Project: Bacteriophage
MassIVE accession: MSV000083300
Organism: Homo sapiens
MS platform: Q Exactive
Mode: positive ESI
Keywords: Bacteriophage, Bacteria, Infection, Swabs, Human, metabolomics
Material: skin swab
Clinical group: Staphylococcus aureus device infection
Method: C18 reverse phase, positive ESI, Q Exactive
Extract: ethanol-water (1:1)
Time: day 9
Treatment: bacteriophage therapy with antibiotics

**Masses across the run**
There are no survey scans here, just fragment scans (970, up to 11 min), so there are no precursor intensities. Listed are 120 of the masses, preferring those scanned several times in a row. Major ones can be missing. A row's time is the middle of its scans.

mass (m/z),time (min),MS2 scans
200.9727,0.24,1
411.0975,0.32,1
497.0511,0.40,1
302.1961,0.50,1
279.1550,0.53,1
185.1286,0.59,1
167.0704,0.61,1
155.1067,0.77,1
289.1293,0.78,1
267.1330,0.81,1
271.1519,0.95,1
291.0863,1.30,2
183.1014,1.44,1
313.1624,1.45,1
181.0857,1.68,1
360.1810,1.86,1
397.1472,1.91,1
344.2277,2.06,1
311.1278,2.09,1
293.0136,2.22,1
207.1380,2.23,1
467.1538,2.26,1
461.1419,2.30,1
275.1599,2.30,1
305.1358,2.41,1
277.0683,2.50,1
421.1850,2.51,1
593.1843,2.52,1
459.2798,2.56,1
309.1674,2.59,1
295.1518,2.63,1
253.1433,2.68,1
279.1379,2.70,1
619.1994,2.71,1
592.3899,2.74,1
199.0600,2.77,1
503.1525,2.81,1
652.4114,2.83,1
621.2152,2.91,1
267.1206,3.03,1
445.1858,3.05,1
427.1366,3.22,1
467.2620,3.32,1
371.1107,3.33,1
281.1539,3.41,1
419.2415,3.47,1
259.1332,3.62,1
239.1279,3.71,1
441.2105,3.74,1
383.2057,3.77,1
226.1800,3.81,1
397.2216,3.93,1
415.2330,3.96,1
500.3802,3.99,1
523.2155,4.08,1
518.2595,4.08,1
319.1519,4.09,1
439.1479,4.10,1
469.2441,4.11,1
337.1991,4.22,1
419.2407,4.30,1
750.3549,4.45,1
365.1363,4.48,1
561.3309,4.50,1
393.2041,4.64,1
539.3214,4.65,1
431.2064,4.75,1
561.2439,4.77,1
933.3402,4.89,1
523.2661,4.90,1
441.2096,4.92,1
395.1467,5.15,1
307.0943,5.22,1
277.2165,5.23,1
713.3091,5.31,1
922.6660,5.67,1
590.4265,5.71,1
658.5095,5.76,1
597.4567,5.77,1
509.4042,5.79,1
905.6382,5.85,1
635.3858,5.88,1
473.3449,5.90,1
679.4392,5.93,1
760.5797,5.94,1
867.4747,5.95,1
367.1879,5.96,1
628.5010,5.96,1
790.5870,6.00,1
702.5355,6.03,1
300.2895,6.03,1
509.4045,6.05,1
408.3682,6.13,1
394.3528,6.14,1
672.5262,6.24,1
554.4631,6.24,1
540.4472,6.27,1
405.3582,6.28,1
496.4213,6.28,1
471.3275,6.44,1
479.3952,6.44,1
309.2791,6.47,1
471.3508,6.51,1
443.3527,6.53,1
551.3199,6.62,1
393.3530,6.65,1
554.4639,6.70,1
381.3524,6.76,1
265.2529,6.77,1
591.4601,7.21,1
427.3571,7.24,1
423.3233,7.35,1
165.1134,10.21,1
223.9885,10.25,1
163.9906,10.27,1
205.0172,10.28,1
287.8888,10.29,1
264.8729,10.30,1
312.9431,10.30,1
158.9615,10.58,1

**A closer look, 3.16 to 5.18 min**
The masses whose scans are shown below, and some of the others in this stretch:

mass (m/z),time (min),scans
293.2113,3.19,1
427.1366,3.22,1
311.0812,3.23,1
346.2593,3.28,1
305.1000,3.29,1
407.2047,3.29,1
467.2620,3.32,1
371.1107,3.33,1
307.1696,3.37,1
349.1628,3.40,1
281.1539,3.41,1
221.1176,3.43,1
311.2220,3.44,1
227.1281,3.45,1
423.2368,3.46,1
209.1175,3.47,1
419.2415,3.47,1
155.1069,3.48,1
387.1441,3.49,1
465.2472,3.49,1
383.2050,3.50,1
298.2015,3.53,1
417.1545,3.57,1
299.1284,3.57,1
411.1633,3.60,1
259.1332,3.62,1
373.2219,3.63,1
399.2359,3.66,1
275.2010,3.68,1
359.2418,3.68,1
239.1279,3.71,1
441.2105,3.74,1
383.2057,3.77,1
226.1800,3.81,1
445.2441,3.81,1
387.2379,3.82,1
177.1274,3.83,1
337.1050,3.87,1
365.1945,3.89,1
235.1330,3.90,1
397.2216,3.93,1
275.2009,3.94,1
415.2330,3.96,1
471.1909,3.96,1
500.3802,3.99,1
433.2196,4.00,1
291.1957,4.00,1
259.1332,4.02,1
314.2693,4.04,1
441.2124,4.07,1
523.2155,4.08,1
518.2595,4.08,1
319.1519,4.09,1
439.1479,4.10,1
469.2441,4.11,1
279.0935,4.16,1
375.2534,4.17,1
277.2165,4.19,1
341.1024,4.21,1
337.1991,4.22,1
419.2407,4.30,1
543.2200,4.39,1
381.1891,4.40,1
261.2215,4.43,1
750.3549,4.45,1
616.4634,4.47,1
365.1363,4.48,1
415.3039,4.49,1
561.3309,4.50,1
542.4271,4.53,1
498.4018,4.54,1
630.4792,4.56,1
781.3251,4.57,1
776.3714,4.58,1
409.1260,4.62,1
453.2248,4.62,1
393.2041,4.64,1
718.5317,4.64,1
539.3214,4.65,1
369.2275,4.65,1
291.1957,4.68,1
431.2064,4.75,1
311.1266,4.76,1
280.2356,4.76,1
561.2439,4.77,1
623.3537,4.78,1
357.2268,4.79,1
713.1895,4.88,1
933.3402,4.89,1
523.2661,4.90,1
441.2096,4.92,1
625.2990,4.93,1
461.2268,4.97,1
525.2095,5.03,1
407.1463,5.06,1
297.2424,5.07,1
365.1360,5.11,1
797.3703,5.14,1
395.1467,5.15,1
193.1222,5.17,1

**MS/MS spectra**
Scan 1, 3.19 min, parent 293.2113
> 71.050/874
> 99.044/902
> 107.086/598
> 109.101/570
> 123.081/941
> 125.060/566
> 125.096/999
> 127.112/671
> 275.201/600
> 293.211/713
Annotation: The ion is C18H29O3+. (p = 1.00).
Peak assignments:
- 71.050 C4H7O+
- 99.044 C5H7O2+ (C13H22O lost)
- 107.086 C8H11+ (C10H18O3 lost)
- 109.101 C8H13+ (C10H16O3 lost)
- 123.081 C8H11O+ (C10H18O2 lost)
- 125.060 C7H9O2+ (C11H20O lost)
- 125.096 C8H13O+ (C10H16O2 lost)
- 127.112 C8H15O+ (C10H14O2 lost)
- 275.201 C18H27O2+ (H2O lost)
- 293.211 precursor

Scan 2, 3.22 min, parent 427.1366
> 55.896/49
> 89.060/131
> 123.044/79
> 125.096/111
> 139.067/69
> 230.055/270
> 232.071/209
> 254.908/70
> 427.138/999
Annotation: Likely formula C21H24O8 ([M+Na]+, ion C21H24NaO8+). (p = 0.96).
Peak assignments:
- 89.060 C4H9O2+
- 123.044 C7H7O2+
- 125.096 C8H13O+
- 230.055 C11H11NaO4+•
- 232.071 C11H13NaO4+•
- 427.138 precursor
Candidates for C21H24O8 [M+Na]+, with the chance of each:
- COC(=O)C=Cc1ccc(OC(CO)C(O)c2ccc(O)c(OC)c2)c(OC)c1: 13%
- armaosigenin, COc1cc(C(O)C(CO)Oc2c(OC)cc(C=CC=O)cc2OC)ccc1O: 8%
- other: 79%

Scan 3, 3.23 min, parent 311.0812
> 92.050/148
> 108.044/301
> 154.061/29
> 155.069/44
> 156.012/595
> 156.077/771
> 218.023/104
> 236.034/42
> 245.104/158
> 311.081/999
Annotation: [M+H]+ of Sulfadimethoxine (C12H14N4O4S); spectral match. COc1cc(NS(=O)(=O)c2ccc(N)cc2)nc(OC)n1 The isomer Sulfadoxine (COc1ncnc(NS(=O)(=O)c2ccc(N)cc2)c1OC) fits about as well. Compound class: Benzene and substituted derivatives.
Peak assignments:
- 92.050 C6H6N+
- 108.044 C6H6NO+
- 154.061 C6H8N3O2+ (C6H7NO2S lost)
- 156.012 C6H6NO2S+ (C6H9N3O2 lost)
- 156.077 C6H10N3O2+ (C6H5NO2S lost)
- 218.023 C6H8N3O4S+ (C6H7N lost)
- 245.104 C12H13N4O2+ (H2O2S lost)
- 311.081 precursor

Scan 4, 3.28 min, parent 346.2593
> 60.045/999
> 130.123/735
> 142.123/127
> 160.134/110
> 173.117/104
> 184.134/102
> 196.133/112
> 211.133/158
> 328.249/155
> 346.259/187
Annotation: Best ion formula, uncertain: C18H36NO5+. Another ion of the same compound would help confirm this. (p = 0.72).
Peak assignments:
- 160.134 C8H18NO2+ (C10H18O3 lost)
- 173.117 C9H17O3+ (C9H19NO2 lost)
- 184.134 C10H18NO2+ (C8H18O3 lost)
- 328.249 C18H34NO4+ (H2O lost)
- 346.259 precursor

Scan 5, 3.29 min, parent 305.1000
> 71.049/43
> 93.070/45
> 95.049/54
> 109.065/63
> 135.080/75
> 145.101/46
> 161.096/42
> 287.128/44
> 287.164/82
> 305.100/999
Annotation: Best ion formula, uncertain: C14H18NaO6+. This scan alone may not settle the call. (p = 0.79).
Peak assignments:
- 71.049 C4H7O+
- 93.070 C7H9+
- 95.049 C6H7O+
- 109.065 C7H9O+ (C7H9NaO5 lost)
- 135.080 C9H11O+ (C5H7NaO5 lost)
- 145.101 C11H13+ (C3H5NaO6 lost)
- 161.096 C11H13O+ (C3H5NaO5 lost)
- 305.100 precursor
Candidates for C14H18O6 [M+Na]+, with the chance of each:
- diethyl 2,5-dioxobicyclo[2.2.2]octane-1,4-dicarboxylate, CCOC(=O)C12CCC(C(=O)OCC)(CC1=O)C(=O)C2: 22%
- other: 78%

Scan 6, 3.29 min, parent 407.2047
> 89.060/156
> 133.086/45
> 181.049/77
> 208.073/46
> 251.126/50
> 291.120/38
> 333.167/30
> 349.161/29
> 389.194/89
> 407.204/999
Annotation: Best ion formula, uncertain: C20H32NaO7+. (p = 0.55).
Peak assignments:
- 89.060 C4H9O2+
- 133.086 C6H13O3+
- 181.049 C9H9O4+
- 208.073 C11H12O4+•
- 251.126 C12H20NaO4+ (C8H12O3 lost)
- 291.120 C14H20NaO5+ (C6H12O2 lost)
- 333.167 C17H26NaO5+ (C3H6O2 lost)
- 389.194 C20H30NaO6+ (H2O lost)
- 407.204 precursor

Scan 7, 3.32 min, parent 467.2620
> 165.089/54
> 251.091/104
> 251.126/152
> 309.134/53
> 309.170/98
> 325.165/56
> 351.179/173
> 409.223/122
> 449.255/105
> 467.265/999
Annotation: Not annotated.

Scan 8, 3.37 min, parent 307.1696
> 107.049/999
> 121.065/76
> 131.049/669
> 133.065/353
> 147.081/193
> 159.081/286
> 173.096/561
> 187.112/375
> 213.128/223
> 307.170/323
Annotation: The ion is C21H23O2+. (p = 0.98).
Peak assignments:
- 107.049 C7H7O+
- 121.065 C8H9O+ (C13H14O lost)
- 131.049 C9H7O+ (C12H16O lost)
- 133.065 C9H9O+ (C12H14O lost)
- 147.081 C10H11O+ (C11H12O lost)
- 159.081 C11H11O+ (C10H12O lost)
- 173.096 C12H13O+ (C9H10O lost)
- 187.112 C13H15O+ (C8H8O lost)
- 213.128 C15H17O+ (C6H6O lost)
- 307.170 precursor

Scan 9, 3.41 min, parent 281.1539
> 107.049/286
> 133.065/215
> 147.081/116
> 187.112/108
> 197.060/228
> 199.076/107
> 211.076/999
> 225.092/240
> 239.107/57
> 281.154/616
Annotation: The ion is C19H21O2+. (p = 1.00).
Peak assignments:
- 107.049 C7H7O+ (C12H14O lost)
- 133.065 C9H9O+ (C10H12O lost)
- 147.081 C10H11O+ (C9H10O lost)
- 187.112 C13H15O+ (C6H6O lost)
- 197.060 C13H9O2+ (C6H12 lost)
- 199.076 C13H11O2+ (C6H10 lost)
- 211.076 C14H11O2+ (C5H10 lost)
- 225.092 C15H13O2+ (C4H8 lost)
- 239.107 C16H15O2+ (C3H6 lost)
- 281.154 precursor

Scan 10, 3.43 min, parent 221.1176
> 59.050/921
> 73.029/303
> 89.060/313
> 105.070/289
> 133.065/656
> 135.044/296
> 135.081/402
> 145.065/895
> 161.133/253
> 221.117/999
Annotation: The ion is C13H17O3+. (p = 0.99).
Peak assignments:
- 59.050 C3H7O+ (C10H10O2 lost)
- 73.029 C3H5O2+ (C10H12O lost)
- 105.070 C8H9+ (C5H8O3 lost)
- 133.065 C9H9O+ (C4H8O2 lost)
- 135.044 C8H7O2+ (C5H10O lost)
- 135.081 C9H11O+ (C4H6O2 lost)
- 145.065 C10H9O+ (C3H8O2 lost)
- 221.117 precursor

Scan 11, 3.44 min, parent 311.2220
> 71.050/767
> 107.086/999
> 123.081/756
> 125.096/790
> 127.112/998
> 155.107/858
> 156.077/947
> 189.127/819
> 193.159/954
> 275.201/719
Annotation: The ion is C18H31O4+. (p = 0.99).
Peak assignments:
- 71.050 C4H7O+
- 107.086 C8H11+
- 123.081 C8H11O+ (C10H20O3 lost)
- 125.096 C8H13O+ (C10H18O3 lost)
- 127.112 C8H15O+ (C10H16O3 lost)
- 155.107 C9H15O2+ (C9H16O2 lost)
- 193.159 C13H21O+ (C5H10O3 lost)
- 275.201 C18H27O2+ (2 H2O lost)

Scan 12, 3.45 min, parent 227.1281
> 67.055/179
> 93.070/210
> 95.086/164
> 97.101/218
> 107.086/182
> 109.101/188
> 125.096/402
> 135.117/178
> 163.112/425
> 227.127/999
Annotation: The ion is C12H19O4+. (p = 1.00).
Peak assignments:
- 67.055 C5H7+ (C7H12O4 lost)
- 93.070 C7H9+ (C5H10O4 lost)
- 95.086 C7H11+ (C5H8O4 lost)
- 97.101 C7H13+ (C5H6O4 lost)
- 107.086 C8H11+ (C4H8O4 lost)
- 109.101 C8H13+ (C4H6O4 lost)
- 125.096 C8H13O+ (C4H6O3 lost)
- 135.117 C10H15+ (C2H4O4 lost)
- 163.112 C11H15O+ (CH2O2 + H2O lost)
- 227.127 precursor

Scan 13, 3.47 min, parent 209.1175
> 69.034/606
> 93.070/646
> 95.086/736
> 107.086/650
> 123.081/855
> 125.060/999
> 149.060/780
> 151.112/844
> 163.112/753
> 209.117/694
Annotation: The ion is C12H17O3+. (p = 0.99).
Peak assignments:
- 69.034 C4H5O+ (C8H12O2 lost)
- 93.070 C7H9+ (C5H8O3 lost)
- 95.086 C7H11+ (C5H6O3 lost)
- 107.086 C8H11+ (C4H6O3 lost)
- 123.081 C8H11O+ (C4H6O2 lost)
- 125.060 C7H9O2+ (C5H8O lost)
- 149.060 C9H9O2+ (C3H8O lost)
- 151.112 C10H15O+ (C2H2O2 lost)
- 163.112 C11H15O+ (CH2O2 lost)
- 209.117 precursor

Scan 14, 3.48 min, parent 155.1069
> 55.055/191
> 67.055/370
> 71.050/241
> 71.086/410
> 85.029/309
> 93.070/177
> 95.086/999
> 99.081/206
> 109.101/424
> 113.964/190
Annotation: The ion is C9H15O2+. (p = 1.00).
Peak assignments:
- 55.055 C4H7+ (C5H8O2 lost)
- 67.055 C5H7+ (C4H8O2 lost)
- 71.050 C4H7O+ (C5H8O lost)
- 71.086 C5H11+ (C4H4O2 lost)
- 85.029 C4H5O2+ (C5H10 lost)
- 93.070 C7H9+ (C2H6O2 lost)
- 95.086 C7H11+ (C2H4O2 lost)
- 99.081 C6H11O+ (C3H4O lost)
- 109.101 C8H13+ (CH2O2 lost)

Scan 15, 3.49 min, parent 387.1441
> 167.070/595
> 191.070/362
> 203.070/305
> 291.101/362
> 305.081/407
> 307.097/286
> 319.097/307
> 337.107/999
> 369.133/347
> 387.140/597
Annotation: Likely formula C21H22O7 ([M+H]+, ion C21H23O7+). (p = 0.82).
Peak assignments:
- 167.070 C9H11O3+
- 191.070 C11H11O3+ (C10H12O4 lost)
- 203.070 C12H11O3+ (C9H12O4 lost)
- 291.101 C19H15O3+
- 305.081 C19H13O4+
- 307.097 C19H15O4+
- 319.097 C20H15O4+
- 337.107 C20H17O5+
- 369.133 C21H21O6+ (H2O lost)
- 387.140 precursor
Candidates for C21H22O7 [M+H]+, with the chance of each:
- COc1cc(C2Oc3c(OC)cc(C=CC=O)cc3C2CO)cc(OC)c1O: 24%
- COc1cc(C2c3cc4c(cc3C(O)C3COCC23)OCO4)cc(OC)c1O: 4%
- other: 72%

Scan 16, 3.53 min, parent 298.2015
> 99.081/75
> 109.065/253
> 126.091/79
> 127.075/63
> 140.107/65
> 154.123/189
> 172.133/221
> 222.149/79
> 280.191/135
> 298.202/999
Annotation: The ion is C16H28NO4+. (p = 1.00).
Peak assignments:
- 99.081 C6H11O+ (C10H17NO3 lost)
- 109.065 C7H9O+ (C9H19NO3 lost)
- 126.091 C7H12NO+ (C9H16O3 lost)
- 127.075 C7H11O2+ (C9H17NO2 lost)
- 140.107 C8H14NO+ (C8H14O3 lost)
- 154.123 C9H16NO+ (C7H12O3 lost)
- 172.133 C9H18NO2+ (C7H10O2 lost)
- 222.149 C13H20NO2+ (C3H8O2 lost)
- 280.191 C16H26NO3+ (H2O lost)
- 298.202 precursor

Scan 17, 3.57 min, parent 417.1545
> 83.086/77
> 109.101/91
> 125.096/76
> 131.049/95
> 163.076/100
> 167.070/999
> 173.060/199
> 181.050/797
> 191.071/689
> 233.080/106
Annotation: The ion is C22H25O8+. (p = 1.00). Likely class: Furanoid lignans.
Peak assignments:
- 83.086 C6H11+
- 109.101 C8H13+
- 125.096 C8H13O+
- 131.049 C9H7O+
- 163.076 C10H11O2+
- 167.070 C9H11O3+
- 173.060 C11H9O2+
- 181.050 C9H9O4+
- 191.071 C11H11O3+
- 233.080 C13H13O4+ (C9H12O4 lost)

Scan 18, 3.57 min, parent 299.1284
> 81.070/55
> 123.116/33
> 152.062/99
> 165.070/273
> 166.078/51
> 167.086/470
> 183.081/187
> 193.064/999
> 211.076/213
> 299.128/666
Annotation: Likely formula C18H18O4 ([M+H]+, ion C18H19O4+). (p = 0.72).
Peak assignments:
- 81.070 C6H9+
- 165.070 C13H9+ (C5H10O4 lost)
- 167.086 C13H11+ (C5H8O4 lost)
- 183.081 C13H11O+ (C5H8O3 lost)
- 193.064 C14H9O+ (C4H10O3 lost)
- 211.076 C14H11O2+ (C4H8O2 lost)
- 299.128 precursor

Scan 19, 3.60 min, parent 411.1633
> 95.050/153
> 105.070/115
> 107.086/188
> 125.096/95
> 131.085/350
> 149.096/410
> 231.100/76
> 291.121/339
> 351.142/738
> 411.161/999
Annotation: Likely formula C18H28O9 ([M+Na]+, ion C18H28NaO9+). (p = 0.94).
Peak assignments:
- 95.050 C6H7O+
- 105.070 C8H9+
- 107.086 C8H11+
- 125.096 C8H13O+
- 131.085 C10H11+
- 149.096 C10H13O+
- 291.121 C14H20NaO5+ (C4H8O4 lost)
- 351.142 C16H24NaO7+ (C2H4O2 lost)
- 411.161 precursor

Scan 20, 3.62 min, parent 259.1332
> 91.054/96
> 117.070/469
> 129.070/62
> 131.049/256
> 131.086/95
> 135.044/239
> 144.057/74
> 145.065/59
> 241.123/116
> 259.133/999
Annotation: The ion is C16H19O3+. (p = 1.00).
Peak assignments:
- 91.054 C7H7+ (C9H12O3 lost)
- 117.070 C9H9+ (C7H10O3 lost)
- 129.070 C10H9+ (C6H10O3 lost)
- 131.049 C9H7O+ (C7H12O2 lost)
- 131.086 C10H11+ (C6H8O3 lost)
- 135.044 C8H7O2+ (C8H12O lost)
- 144.057 C10H8O+•
- 145.065 C10H9O+ (C6H10O2 lost)
- 241.123 C16H17O2+ (H2O lost)
- 259.133 precursor

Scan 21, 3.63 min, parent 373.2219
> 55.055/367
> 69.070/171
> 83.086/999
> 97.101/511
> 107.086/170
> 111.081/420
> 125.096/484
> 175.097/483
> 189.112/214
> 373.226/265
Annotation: Best ion formula, uncertain: C19H33O7+. (p = 0.88).
Peak assignments:
- 55.055 C4H7+
- 69.070 C5H9+
- 83.086 C6H11+
- 97.101 C7H13+
- 107.086 C8H11+
- 111.081 C7H11O+
- 125.096 C8H13O+
- 175.097 C8H15O4+ (C11H18O3 lost)
- 189.112 C9H17O4+ (C10H16O3 lost)
- 373.226 precursor

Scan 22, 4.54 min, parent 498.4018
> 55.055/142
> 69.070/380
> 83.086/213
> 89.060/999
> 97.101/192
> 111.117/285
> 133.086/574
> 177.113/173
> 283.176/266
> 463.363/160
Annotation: Likely formula C25H52O8 ([M+NH4]+, ion C25H56NO8+). (p = 0.85).
Peak assignments:
- 55.055 C4H7+
- 69.070 C5H9+
- 83.086 C6H11+
- 89.060 C4H9O2+
- 97.101 C7H13+
- 111.117 C8H15+
- 133.086 C6H13O3+
- 177.113 C8H17O4+
- 283.176 C12H27O7+
- 463.363 C25H51O7+ (H2O + NH3 lost)
Candidates for C25H52O8 [M+NH4]+, with the chance of each:
- CCCCCCCCCCCC(O)COCCOCCOCCOCCOCCOCCO (in silico): 10%
- CCCCCCCCCCCOCCOCCOCCOCCOCCOCCOCCO: 4%
- other: 86%

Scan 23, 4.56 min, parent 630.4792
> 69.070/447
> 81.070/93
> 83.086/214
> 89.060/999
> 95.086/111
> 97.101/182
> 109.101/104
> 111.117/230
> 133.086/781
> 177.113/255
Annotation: Likely formula C31H64O11 ([M+NH4]+, ion C31H68NO11+). (p = 0.95).
Peak assignments:
- 69.070 C5H9+
- 81.070 C6H9+
- 83.086 C6H11+
- 89.060 C4H9O2+
- 95.086 C7H11+
- 97.101 C7H13+
- 109.101 C8H13+
- 111.117 C8H15+
- 133.086 C6H13O3+
- 177.113 C8H17O4+
Candidates for C31H64O11 [M+NH4]+, with the chance of each:
- CCCCCCCCCCCC(O)COCCOCCOCCOCCOCCOCCOCCOCCOCCO (in silico): 7%
- CCCCCCCCCCCOCCOCCOCCOCCOCCOCCOCCOCCOCCOCCO: 3%
- other: 90%

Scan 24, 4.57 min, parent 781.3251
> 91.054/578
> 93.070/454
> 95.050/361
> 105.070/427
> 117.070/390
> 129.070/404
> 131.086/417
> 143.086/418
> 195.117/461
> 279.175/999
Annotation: Likely formula C36H54O17 ([M+Na]+, ion C36H54NaO17+). Another ion of the same compound would help confirm this. (p = 0.79).
Peak assignments:
- 91.054 C7H7+
- 93.070 C7H9+
- 95.050 C6H7O+
- 105.070 C8H9+
- 117.070 C9H9+
- 129.070 C10H9+
- 131.086 C10H11+
- 143.086 C11H11+
- 195.117 C15H15+
- 279.175 C20H23O+

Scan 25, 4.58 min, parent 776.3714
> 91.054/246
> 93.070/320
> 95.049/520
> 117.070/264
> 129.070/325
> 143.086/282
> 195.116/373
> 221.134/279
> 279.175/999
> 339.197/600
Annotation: Elutes with scan 24, and together they fit one molecule, C36H54O17, as [M+Na]+ there and [M+NH4]+ here. The ion is then C36H58NO17+.
Peak assignments:
- 91.054 C7H7+
- 93.070 C7H9+
- 95.049 C6H7O+
- 117.070 C9H9+
- 129.070 C10H9+
- 143.086 C11H11+
- 195.116 C15H15+
- 279.175 C20H23O+
- 339.197 C22H27O3+

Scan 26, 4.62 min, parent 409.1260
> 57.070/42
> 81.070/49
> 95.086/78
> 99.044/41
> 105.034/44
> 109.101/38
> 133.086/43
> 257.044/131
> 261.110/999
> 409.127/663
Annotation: Best ion formula, uncertain: C21H22NaO7+. (p = 0.62).
Peak assignments:
- 57.070 C4H9+
- 81.070 C6H9+
- 95.086 C7H11+
- 99.044 C5H7O2+
- 105.034 C7H5O+
- 133.086 C6H13O3+
- 257.044 C14H9O5+ (C7H13NaO2 lost)
- 261.110 C13H18NaO4+ (C8H4O3 lost)
- 409.127 precursor

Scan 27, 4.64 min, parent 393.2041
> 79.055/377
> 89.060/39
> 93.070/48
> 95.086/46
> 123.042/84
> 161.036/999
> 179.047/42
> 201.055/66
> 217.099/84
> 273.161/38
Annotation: Fragments with one fitting formula: 79.055 C6H7+. Candidate ion formulas, none certain: C18H34O7P+ 0.40.

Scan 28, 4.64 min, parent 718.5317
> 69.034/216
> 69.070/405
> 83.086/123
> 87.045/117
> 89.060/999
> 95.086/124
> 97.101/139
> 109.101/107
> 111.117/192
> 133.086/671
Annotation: Tentatively CCCCCCCCCCCOCCOCCOCCOCCOCCOCCOCCOCCOCCOCCOCCOCCO or a related isomer (C35H72O13, [M+NH4]+). (p = 0.52).
Peak assignments:
- 69.034 C4H5O+
- 69.070 C5H9+
- 83.086 C6H11+
- 87.045 C4H7O2+
- 89.060 C4H9O2+
- 95.086 C7H11+
- 97.101 C7H13+
- 109.101 C8H13+
- 111.117 C8H15+
- 133.086 C6H13O3+
Candidates for C35H72O13 [M+NH4]+, with the chance of each:
- CCCCCCCCCCCOCCOCCOCCOCCOCCOCCOCCOCCOCCOCCOCCOCCO: 24%
- other: 76%

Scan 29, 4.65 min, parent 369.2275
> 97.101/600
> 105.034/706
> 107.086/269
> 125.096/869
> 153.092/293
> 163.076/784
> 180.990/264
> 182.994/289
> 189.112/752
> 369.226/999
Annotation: The ion is C20H33O6+. This scan alone may not settle the call. (p = 0.95).
Peak assignments:
- 97.101 C7H13+
- 105.034 C7H5O+
- 107.086 C8H11+
- 125.096 C8H13O+
- 153.092 C9H13O2+
- 163.076 C10H11O2+
- 189.112 C9H17O4+ (C11H16O2 lost)
- 369.226 precursor

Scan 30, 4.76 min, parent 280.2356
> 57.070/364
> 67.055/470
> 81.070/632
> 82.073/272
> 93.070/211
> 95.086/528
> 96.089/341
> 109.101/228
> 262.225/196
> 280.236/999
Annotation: The ion is C18H31O2+. (p = 0.98) Likely class: Fatty Acyls. The selected precursor is its M+1 isotope peak.

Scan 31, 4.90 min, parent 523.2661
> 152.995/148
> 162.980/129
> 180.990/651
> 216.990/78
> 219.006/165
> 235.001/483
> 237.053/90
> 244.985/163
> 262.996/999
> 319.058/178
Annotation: Best ion formula, uncertain: C24H44O10P+. (p = 0.57).
Peak assignments:
- 152.995 C3H6O5P+
- 162.980 C4H4O5P+
- 180.990 C4H6O6P+
- 216.990 C7H6O6P+
- 219.006 C7H8O6P+
- 235.001 C7H8O7P+
- 237.053 C8H14O6P+
- 244.985 C8H6O7P+
- 262.996 C8H8O8P+
Candidates for C24H43O10P [M+H]+, with the chance of each:
- CCCCOC(=O)CC(C(=O)OCCCC)P(=O)(O)C(CC(=O)OCCCC)C(=O)OCCCC (in silico): 22%
- other: 78%

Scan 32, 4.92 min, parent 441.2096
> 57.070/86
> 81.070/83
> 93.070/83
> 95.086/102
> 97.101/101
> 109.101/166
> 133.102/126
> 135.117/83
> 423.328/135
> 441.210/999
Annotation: Best ion formula, uncertain: C20H34NaO9+. This scan alone may not settle the call. (p = 0.72).
Peak assignments:
- 57.070 C4H9+
- 81.070 C6H9+
- 93.070 C7H9+
- 95.086 C7H11+
- 97.101 C7H13+
- 109.101 C8H13+
- 133.102 C10H13+
- 135.117 C10H15+
- 441.210 precursor

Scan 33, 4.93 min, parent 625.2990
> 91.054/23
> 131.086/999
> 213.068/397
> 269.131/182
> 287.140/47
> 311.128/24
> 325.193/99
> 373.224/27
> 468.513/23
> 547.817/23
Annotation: Best ion formula, uncertain: C30H50KO11+. Another ion of the same compound would help confirm this. (p = 0.51).
Peak assignments:
- 131.086 C10H11+
- 213.068 C12H14KO+
- 269.131 C16H22KO+
- 287.140 C16H24KO2+
- 325.193 C20H30KO+

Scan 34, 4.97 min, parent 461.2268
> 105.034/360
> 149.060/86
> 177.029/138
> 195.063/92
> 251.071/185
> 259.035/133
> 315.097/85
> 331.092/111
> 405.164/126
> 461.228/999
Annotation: Mass differences fit C4H8 to 405.164.

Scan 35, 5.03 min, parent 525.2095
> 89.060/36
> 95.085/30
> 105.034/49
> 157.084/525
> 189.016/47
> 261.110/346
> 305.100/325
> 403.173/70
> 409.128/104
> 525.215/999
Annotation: Fragments with one fitting formula: 95.085 C7H11+, 89.060 C4H9O2+. Candidate ion formulas, none certain: C27H34NaO9+ 0.26.

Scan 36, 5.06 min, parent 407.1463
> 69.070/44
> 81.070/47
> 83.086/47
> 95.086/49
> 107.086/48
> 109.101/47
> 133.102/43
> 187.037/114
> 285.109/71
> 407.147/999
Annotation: Best ion formula, uncertain: C22H24NaO6+. (p = 0.61).
Peak assignments:
- 69.070 C5H9+
- 81.070 C6H9+
- 83.086 C6H11+
- 95.086 C7H11+
- 107.086 C8H11+
- 109.101 C8H13+
- 133.102 C10H13+
- 187.037 C9H8NaO3+
- 285.109 C15H18NaO4+ (C7H6O2 lost)
- 407.147 precursor

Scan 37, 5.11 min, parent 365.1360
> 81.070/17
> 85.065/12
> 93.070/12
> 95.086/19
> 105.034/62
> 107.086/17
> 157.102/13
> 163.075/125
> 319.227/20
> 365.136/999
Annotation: [M+Na]+ of C20H22O5; best candidate, uncertain: Di(propylene glycol) dibenzoate, CC(COCC(C)OC(=O)c1ccccc1)OC(=O)c1ccccc1. (p = 0.53).
Peak assignments:
- 81.070 C6H9+
- 85.065 C5H9O+
- 93.070 C7H9+
- 95.086 C7H11+
- 105.034 C7H5O+
- 107.086 C8H11+
- 157.102 C12H13+
- 163.075 C10H11O2+
- 365.136 precursor
Candidates for C20H22O5 [M+Na]+, with the chance of each:
- Di(propylene glycol) dibenzoate, CC(COCC(C)OC(=O)c1ccccc1)OC(=O)c1ccccc1: 53%
- 3-(3-benzoyloxypropoxy)propyl benzoate, O=C(OCCCOCCCOC(=O)c1ccccc1)c1ccccc1: 7%
- other: 40%

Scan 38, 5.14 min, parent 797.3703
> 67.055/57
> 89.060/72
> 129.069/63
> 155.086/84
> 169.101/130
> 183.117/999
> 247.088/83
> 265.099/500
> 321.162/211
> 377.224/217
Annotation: Fragments with one fitting formula: 169.101 C13H13+, 155.086 C12H11+, 89.060 C4H9O2+, 67.055 C5H7+.

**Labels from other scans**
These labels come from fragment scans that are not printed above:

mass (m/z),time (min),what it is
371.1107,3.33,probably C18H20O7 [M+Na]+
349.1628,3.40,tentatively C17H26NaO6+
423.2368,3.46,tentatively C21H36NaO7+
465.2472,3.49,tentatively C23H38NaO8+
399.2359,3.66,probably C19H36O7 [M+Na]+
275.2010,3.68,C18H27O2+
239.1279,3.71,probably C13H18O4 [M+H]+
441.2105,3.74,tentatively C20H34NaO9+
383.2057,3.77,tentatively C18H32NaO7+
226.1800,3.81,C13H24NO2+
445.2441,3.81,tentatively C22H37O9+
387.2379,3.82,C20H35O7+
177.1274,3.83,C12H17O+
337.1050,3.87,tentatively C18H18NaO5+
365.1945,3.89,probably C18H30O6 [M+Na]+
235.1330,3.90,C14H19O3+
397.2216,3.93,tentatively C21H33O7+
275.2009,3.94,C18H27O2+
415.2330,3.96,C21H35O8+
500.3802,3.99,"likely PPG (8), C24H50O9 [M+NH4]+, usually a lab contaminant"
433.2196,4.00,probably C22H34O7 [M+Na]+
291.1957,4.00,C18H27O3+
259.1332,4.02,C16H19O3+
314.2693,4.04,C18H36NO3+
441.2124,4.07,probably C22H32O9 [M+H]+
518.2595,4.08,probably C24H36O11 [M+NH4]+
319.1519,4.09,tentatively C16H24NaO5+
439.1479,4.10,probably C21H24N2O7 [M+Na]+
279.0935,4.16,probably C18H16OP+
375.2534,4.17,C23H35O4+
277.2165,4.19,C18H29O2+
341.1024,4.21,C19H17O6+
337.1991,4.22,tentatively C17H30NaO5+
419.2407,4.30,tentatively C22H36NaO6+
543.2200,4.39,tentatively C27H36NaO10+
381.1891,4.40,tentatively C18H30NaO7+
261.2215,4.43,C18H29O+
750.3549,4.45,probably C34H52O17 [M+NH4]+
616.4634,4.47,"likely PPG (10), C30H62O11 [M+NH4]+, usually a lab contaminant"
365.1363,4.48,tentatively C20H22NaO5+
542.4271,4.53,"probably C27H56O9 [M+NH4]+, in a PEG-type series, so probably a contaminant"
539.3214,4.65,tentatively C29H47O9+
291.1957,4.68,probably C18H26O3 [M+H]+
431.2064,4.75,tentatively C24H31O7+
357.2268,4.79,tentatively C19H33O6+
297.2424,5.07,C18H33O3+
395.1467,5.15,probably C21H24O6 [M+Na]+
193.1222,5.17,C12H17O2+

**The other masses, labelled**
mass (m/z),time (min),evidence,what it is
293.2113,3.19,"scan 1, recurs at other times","C18H29O3+ (perhaps background, or a peak's tail)"
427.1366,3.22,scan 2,probably C21H24O8 [M+Na]+
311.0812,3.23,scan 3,"putatively Sulfadimethoxine or an isomer, C12H14N4O4S [M+H]+, often an added standard"
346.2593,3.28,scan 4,tentatively C18H36NO5+
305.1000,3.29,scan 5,tentatively C14H18NaO6+
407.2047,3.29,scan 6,tentatively C20H32NaO7+
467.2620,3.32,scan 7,unassigned
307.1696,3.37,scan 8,C21H23O2+
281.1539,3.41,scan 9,C19H21O2+
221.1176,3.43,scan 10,C13H17O3+
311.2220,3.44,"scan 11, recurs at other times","C18H31O4+ (perhaps background, or a peak's tail)"
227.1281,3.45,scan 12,C12H19O4+
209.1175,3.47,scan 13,C12H17O3+
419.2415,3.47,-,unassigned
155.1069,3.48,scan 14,C9H15O2+
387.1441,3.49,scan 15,probably C21H22O7 [M+H]+
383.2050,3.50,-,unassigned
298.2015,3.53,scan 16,C16H28NO4+
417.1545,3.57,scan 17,C22H25O8+
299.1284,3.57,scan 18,probably C18H18O4 [M+H]+
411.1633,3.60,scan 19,probably C18H28O9 [M+Na]+
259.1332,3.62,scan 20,C16H19O3+
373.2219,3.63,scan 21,tentatively C19H33O7+
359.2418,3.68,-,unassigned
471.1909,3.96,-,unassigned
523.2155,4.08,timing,probably [M+Na]+ of the molecule that gives 518.2595 (C24H36O11)
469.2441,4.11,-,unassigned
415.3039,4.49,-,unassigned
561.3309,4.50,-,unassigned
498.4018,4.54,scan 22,"probably C25H52O8 [M+NH4]+, in a PEG-type series, so probably a contaminant"
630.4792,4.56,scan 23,"probably C31H64O11 [M+NH4]+, in a PEG-type series, so probably a contaminant"
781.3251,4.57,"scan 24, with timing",probably [M+Na]+ of the molecule that gives 776.3714 (C36H54O17)
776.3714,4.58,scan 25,probably C36H54O17 [M+NH4]+
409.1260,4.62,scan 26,tentatively C21H22NaO7+
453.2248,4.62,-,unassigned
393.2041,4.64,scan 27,unassigned
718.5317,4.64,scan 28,"tentatively CCCCCCCCCCCOCCOCCOCCOCCOCCOCCOCCOCCOCCOCCOCCOCCO or an isomer, C35H72O13 [M+NH4]+, usually a lab contaminant"
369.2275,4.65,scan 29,probably C20H33O6+
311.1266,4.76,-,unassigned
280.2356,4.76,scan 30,perhaps an isotope peak of C18H31O2+
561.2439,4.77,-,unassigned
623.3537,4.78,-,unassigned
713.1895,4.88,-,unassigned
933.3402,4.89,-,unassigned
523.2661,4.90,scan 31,tentatively C24H44O10P+
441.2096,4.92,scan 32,tentatively C20H34NaO9+
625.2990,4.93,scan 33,tentatively C30H50KO11+
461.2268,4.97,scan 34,unassigned
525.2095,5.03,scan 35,unassigned
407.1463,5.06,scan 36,tentatively C22H24NaO6+
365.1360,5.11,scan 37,"tentatively Di(propylene glycol) dibenzoate, C20H22O5 [M+Na]+, usually a lab contaminant"
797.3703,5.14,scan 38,unassigned

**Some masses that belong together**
- At 4.08 min, 2 masses probably come from one molecule, C24H36O11: 518.2595 [M+NH4]+ and 523.2155 [M+Na]+.
- At 4.58 min, 2 masses probably come from one molecule, C36H54O17: 776.3714 [M+NH4]+ and 781.3251 [M+Na]+.